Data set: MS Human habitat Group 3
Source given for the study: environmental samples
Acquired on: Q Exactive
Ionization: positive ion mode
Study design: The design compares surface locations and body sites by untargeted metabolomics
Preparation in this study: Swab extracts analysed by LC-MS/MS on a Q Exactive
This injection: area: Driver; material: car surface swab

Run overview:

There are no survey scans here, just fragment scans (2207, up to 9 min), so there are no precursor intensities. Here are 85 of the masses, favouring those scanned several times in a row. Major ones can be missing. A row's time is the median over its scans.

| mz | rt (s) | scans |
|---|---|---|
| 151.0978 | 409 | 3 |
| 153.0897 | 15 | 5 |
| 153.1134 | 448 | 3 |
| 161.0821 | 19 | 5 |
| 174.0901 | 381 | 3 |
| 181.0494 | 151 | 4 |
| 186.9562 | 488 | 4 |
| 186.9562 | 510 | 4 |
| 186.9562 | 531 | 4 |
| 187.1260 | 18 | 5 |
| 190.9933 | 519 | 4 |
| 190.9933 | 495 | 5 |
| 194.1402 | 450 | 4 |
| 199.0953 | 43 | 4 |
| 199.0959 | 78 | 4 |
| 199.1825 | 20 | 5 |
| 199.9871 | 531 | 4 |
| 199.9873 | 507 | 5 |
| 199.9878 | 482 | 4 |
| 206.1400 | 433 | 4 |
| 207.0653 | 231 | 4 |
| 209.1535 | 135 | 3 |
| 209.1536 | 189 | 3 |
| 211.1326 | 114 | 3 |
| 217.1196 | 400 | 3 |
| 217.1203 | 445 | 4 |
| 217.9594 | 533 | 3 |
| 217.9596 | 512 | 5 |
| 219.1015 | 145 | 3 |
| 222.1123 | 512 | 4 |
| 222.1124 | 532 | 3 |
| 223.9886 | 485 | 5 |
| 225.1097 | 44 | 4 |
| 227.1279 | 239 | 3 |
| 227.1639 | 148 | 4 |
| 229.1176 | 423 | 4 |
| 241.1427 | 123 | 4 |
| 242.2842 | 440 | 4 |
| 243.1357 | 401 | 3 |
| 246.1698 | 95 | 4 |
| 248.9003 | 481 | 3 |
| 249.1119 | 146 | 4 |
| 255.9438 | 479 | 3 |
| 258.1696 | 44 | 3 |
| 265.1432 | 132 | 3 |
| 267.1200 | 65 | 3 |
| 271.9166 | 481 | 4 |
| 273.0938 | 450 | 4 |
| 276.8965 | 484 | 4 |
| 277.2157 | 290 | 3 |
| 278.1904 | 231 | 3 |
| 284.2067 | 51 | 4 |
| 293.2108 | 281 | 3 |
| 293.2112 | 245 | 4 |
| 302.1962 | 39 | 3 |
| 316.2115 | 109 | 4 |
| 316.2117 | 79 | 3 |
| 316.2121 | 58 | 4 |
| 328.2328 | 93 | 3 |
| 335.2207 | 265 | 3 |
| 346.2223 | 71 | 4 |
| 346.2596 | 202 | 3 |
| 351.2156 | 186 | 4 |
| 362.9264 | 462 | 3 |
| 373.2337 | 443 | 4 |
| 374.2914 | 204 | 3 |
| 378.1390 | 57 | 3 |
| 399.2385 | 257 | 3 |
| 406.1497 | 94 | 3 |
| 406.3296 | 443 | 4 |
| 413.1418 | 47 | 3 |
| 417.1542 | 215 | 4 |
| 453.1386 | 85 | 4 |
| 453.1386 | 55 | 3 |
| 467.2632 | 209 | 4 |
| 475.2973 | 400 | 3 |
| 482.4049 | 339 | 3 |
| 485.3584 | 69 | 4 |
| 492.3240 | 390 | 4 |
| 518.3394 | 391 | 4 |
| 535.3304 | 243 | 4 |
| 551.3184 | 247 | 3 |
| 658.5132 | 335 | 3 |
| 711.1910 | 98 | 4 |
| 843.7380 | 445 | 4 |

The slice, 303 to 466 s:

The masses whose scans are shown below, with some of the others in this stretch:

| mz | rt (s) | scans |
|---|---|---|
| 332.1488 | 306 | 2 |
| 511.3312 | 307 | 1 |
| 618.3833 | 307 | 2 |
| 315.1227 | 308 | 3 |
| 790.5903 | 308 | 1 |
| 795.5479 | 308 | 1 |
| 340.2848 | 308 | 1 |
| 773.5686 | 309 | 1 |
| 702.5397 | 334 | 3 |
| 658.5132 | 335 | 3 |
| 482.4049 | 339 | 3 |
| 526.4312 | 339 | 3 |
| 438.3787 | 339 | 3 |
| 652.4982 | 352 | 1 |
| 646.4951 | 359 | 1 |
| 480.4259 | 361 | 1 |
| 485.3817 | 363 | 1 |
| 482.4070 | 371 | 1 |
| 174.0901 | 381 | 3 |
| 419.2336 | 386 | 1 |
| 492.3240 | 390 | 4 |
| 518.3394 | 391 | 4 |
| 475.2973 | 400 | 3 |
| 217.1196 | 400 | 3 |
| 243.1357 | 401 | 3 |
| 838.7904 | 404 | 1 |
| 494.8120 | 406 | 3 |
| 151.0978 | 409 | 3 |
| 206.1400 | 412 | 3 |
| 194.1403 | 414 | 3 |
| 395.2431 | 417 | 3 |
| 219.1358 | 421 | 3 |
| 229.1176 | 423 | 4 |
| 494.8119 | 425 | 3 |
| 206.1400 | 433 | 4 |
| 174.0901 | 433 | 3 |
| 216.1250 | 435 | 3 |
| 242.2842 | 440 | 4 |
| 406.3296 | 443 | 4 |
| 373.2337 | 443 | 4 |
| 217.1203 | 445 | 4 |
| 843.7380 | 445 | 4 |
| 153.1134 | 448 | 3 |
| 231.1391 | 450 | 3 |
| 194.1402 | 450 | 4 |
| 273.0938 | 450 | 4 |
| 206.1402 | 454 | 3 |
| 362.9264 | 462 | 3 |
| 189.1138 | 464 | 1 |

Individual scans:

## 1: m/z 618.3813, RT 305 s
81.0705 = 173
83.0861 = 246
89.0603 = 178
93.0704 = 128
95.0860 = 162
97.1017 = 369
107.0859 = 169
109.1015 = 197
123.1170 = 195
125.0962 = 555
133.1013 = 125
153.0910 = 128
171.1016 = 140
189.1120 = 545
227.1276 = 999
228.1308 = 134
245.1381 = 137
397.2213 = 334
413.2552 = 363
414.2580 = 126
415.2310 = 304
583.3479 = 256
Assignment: Ion formula probably C31H56NO11+.

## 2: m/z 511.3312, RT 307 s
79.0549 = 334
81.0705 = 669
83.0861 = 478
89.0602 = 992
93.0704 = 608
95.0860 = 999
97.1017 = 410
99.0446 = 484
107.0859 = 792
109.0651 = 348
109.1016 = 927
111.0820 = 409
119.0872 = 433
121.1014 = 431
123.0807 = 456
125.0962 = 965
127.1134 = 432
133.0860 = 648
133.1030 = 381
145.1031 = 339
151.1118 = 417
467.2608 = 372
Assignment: Small ions: 109.1016 C8H13+, 107.0859 C8H11+, 95.0860 C7H11+, 89.0602 C4H9O2+, 81.0705 C6H9+. Often a marker: 89.0602 (polyethylene glycol unit); isomers are possible.

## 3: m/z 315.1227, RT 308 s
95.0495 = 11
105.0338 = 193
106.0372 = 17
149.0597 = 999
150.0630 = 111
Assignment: Assigned ions: 149.0597 C9H9O2+, 105.0338 C7H5O+. Tentatively Diethylene glycol dibenzoate, O=C(OCCOCCOC(=O)c1ccccc1)c1ccccc1 (C18H18O5, [M+H]+).
Chance of each structure for C18H18O5 [M+H]+: Diethylene glycol dibenzoate, O=C(OCCOCCOC(=O)c1ccccc1)c1ccccc1: 54% | not listed: 46%

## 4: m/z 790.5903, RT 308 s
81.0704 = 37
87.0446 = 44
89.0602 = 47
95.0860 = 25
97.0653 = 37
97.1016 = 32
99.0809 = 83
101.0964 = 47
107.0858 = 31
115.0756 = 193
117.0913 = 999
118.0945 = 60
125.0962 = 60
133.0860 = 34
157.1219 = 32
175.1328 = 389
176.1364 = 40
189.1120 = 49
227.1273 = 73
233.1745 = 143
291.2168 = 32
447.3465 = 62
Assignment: Tentatively CC(O)COC(C)COC(C)COC(C)COC(C)COC(C)COC(C)COC(C)COC(C)COC(C)COC(C)COC(C)COC(C)CO (C39H80O14, [M+NH4]+). A better scan would help confirm this.
Chance of each structure for C39H80O14 [M+NH4]+: CC(O)COC(C)COC(C)COC(C)COC(C)COC(C)COC(C)COC(C)COC(C)COC(C)COC(C)COC(C)COC(C)CO: 67% | not listed: 33%

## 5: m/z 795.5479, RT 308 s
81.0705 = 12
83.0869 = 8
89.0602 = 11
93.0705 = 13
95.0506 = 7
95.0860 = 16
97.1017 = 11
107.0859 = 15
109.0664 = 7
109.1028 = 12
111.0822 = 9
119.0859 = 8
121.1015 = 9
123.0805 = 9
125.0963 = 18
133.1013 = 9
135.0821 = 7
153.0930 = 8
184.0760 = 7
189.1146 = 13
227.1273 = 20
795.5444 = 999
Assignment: Appears at about the same time as scan 4, and together they fit one molecule, C39H80O14, as [M+NH4]+ there and [M+Na]+ here. Without that clue: Small ions: 107.0859 C8H11+, 97.1017 C7H13+, 95.0860 C7H11+, 93.0705 C7H9+, 81.0705 C6H9+.

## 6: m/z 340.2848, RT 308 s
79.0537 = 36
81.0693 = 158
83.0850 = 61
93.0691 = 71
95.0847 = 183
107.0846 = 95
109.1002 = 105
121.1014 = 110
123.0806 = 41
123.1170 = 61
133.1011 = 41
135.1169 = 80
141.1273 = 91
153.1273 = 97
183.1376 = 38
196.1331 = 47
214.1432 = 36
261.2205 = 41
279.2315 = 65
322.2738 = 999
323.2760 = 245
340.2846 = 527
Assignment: Probably NAE 18:2;O, C20H37NO3, as [M+H]+.

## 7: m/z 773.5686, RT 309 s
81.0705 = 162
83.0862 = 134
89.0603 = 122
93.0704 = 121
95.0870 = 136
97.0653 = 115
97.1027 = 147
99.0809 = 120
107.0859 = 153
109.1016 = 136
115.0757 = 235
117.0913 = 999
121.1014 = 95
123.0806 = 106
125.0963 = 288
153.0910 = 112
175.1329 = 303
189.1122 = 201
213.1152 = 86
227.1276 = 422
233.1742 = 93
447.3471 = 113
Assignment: Small ions: 117.0913 C6H13O2+, 115.0757 C6H11O2+, 109.1016 C8H13+, 107.0859 C8H11+, 81.0705 C6H9+.

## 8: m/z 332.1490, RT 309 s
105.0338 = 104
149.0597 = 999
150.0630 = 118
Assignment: Elutes with scan 3, and the two masses fit one molecule, C18H18O5, as [M+H]+ there and [M+NH4]+ here. Best structure, with high confidence: Diethylene glycol dibenzoate, O=C(OCCOCCOC(=O)c1ccccc1)c1ccccc1 (C18H18O5, [M+NH4]+).
Chance of each structure for C18H18O5 [M+NH4]+: Diethylene glycol dibenzoate, O=C(OCCOCCOC(=O)c1ccccc1)c1ccccc1: 97% | not listed: 3%

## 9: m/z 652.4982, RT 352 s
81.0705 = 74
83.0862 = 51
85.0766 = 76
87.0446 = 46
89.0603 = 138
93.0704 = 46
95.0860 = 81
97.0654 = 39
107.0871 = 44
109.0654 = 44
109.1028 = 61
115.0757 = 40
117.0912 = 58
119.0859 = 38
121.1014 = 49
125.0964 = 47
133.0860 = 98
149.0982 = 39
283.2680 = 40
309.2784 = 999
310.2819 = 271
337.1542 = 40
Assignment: C34H70NO10+; most likely C34H66O10 as [M+NH4]+. No structure assigned. A better scan would help confirm this.
Chance of each structure for C34H66O10 [M+NH4]+: CCCCCCCCC=CCCCCCCCC(=O)OCCOCCOCCOCCOCCOCCOCCOCCO: 41% | not listed: 59%

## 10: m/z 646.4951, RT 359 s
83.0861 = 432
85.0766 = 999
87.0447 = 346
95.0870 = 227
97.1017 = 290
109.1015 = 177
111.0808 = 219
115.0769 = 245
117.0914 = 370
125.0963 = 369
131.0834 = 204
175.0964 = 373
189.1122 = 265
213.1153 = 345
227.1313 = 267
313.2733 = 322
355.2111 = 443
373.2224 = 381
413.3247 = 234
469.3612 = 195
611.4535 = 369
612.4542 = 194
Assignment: Small ions: 117.0914 C6H13O2+, 97.1017 C7H13+, 87.0447 C4H7O2+, 85.0766 C4H9N2+, 83.0861 C6H11+.

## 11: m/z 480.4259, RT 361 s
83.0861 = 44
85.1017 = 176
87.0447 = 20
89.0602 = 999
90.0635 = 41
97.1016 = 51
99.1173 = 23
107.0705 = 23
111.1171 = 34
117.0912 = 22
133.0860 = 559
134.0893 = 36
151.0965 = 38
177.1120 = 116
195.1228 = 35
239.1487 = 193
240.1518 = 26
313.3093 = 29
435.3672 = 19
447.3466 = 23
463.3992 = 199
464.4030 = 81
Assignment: Tentatively 2-[2-[2-[2-(2-hexadecoxyethoxy)ethoxy]ethoxy]ethoxy]ethanol, CCCCCCCCCCCCCCCCOCCOCCOCCOCCOCCO or a related isomer (C26H54O6, [M+NH4]+).

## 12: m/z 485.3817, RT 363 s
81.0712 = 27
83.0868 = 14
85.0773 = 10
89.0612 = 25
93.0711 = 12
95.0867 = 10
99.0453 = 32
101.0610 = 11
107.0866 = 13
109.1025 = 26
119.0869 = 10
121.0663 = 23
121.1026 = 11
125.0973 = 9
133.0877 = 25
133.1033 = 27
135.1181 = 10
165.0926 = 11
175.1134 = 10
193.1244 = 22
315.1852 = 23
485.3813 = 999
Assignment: Appears at about the same time as scan 11, and the two masses fit one molecule, C26H54O6, as [M+NH4]+ there and [M+Na]+ here. That would make the ion C26H54NaO6+.

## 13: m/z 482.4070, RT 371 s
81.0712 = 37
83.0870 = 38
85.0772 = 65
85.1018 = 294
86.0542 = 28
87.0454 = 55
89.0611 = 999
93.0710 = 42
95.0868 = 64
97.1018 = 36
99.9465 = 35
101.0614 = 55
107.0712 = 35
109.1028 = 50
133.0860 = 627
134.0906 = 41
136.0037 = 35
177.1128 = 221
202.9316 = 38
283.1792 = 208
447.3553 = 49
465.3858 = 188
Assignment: Ion formula probably C25H56NO7+. A better scan would help confirm this.

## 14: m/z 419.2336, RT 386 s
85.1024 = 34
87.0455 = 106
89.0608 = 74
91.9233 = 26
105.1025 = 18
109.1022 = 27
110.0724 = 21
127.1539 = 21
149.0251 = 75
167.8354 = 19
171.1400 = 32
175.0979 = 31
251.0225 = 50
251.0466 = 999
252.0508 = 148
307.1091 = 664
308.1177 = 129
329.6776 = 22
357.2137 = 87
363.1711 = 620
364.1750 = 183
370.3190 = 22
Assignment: Formula candidates: C26H31N2O3+ 0.27. Mass differences fit C4H8 to 363.1711.

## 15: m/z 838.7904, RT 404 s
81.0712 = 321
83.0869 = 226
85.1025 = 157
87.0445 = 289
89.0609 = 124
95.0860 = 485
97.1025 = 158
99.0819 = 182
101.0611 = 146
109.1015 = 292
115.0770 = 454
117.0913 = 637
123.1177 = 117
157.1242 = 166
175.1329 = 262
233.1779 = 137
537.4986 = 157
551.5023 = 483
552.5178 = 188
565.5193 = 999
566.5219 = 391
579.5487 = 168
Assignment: Small ions: 123.1177 C9H15+, 117.0913 C6H13O2+, 109.1015 C8H13+, 95.0860 C7H11+, 87.0445 C4H7O2+.

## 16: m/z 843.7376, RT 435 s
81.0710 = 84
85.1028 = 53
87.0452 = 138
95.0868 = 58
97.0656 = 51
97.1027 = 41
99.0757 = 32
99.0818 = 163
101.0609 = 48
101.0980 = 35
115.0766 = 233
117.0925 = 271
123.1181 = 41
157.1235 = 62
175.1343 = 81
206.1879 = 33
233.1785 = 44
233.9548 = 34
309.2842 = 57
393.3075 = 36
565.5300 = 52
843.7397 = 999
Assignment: Ion formula probably C52H100NaO6+.

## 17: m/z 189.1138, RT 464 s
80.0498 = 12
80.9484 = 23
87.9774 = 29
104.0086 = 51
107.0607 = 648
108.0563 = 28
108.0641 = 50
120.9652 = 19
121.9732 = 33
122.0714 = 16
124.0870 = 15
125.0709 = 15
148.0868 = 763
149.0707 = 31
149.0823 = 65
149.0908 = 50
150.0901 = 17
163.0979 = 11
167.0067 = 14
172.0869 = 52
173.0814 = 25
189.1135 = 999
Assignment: Ion formula probably C10H13N4+.

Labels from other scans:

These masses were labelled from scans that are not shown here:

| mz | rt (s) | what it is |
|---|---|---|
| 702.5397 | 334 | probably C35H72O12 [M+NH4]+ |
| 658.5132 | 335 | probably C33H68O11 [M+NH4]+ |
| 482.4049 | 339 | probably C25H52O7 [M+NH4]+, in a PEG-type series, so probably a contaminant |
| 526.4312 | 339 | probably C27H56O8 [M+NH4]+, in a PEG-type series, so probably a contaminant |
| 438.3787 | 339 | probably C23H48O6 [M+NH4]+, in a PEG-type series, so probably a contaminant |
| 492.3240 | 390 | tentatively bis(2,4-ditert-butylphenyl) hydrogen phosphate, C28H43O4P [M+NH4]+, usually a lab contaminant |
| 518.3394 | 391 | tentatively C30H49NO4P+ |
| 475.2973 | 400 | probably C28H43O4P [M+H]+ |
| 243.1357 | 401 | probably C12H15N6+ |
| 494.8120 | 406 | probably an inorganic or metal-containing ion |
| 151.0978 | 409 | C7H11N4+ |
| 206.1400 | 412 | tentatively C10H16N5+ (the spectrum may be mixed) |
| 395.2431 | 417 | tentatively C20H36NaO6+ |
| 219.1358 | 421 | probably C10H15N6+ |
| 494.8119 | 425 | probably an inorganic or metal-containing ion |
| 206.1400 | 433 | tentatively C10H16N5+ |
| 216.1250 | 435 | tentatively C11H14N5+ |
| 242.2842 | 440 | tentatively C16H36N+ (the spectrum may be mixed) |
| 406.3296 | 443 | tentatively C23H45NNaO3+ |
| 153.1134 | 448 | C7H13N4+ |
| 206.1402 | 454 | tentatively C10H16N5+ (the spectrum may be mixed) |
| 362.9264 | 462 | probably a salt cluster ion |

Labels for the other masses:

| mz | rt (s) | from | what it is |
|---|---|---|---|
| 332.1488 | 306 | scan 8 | Diethylene glycol dibenzoate, C18H18O5 [M+NH4]+, usually a lab contaminant |
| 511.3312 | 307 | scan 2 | no label |
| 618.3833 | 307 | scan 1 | tentatively C31H56NO11+ |
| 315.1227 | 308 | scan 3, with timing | probably [M+H]+ of the molecule that gives 332.1488 (Diethylene glycol dibenzoate), usually a lab contaminant |
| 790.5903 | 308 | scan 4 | tentatively CC(O)COC(C)COC(C)COC(C)COC(C)COC(C)COC(C)COC(C)COC(C)COC(C)COC(C)COC(C)COC(C)CO, C39H80O14 [M+NH4]+, usually a lab contaminant |
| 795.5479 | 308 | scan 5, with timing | probably [M+Na]+ of the molecule that gives 790.5903 (C39H80O14), usually a lab contaminant |
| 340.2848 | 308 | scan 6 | likely NAE 18:2;O, C20H37NO3 [M+H]+ |
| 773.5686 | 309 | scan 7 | no label |
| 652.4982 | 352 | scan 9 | probably C34H66O10 [M+NH4]+ |
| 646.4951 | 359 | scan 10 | no label |
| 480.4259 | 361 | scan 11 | tentatively 2-[2-[2-[2-(2-hexadecoxyethoxy)ethoxy]ethoxy]ethoxy]ethanol or an isomer, C26H54O6 [M+NH4]+, usually a lab contaminant |
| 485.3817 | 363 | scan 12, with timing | probably [M+Na]+ of the molecule that gives 480.4259 (C26H54O6), usually a lab contaminant |
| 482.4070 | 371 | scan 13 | tentatively C25H56NO7+ |
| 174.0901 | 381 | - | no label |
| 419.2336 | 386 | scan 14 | no label |
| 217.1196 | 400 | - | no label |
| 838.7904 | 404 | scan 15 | no label |
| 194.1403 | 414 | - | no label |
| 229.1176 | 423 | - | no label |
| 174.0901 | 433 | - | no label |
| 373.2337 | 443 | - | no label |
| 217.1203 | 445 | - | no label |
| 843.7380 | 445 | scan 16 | tentatively C52H100NaO6+ |
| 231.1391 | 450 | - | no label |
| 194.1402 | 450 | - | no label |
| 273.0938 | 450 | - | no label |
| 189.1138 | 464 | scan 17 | tentatively C10H13N4+ |

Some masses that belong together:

- At 306 s, 2 masses probably come from one molecule, Diethylene glycol dibenzoate (C18H18O5), usually a lab contaminant: 332.1488 [M+NH4]+ and 315.1227 [M+H]+.
- At 308 s, 2 masses probably come from one molecule, tentatively CC(O)COC(C)COC(C)COC(C)COC(C)COC(C)COC(C)COC(C)COC(C)COC(C)COC(C)COC(C)COC(C)CO (C39H80O14), usually a lab contaminant: 790.5903 [M+NH4]+ and 795.5479 [M+Na]+.
- At 361 s, 2 masses probably come from one molecule, tentatively 2-[2-[2-[2-(2-hexadecoxyethoxy)ethoxy]ethoxy]ethoxy]ethanol or an isomer (C26H54O6), usually a lab contaminant: 480.4259 [M+NH4]+ and 485.3817 [M+Na]+.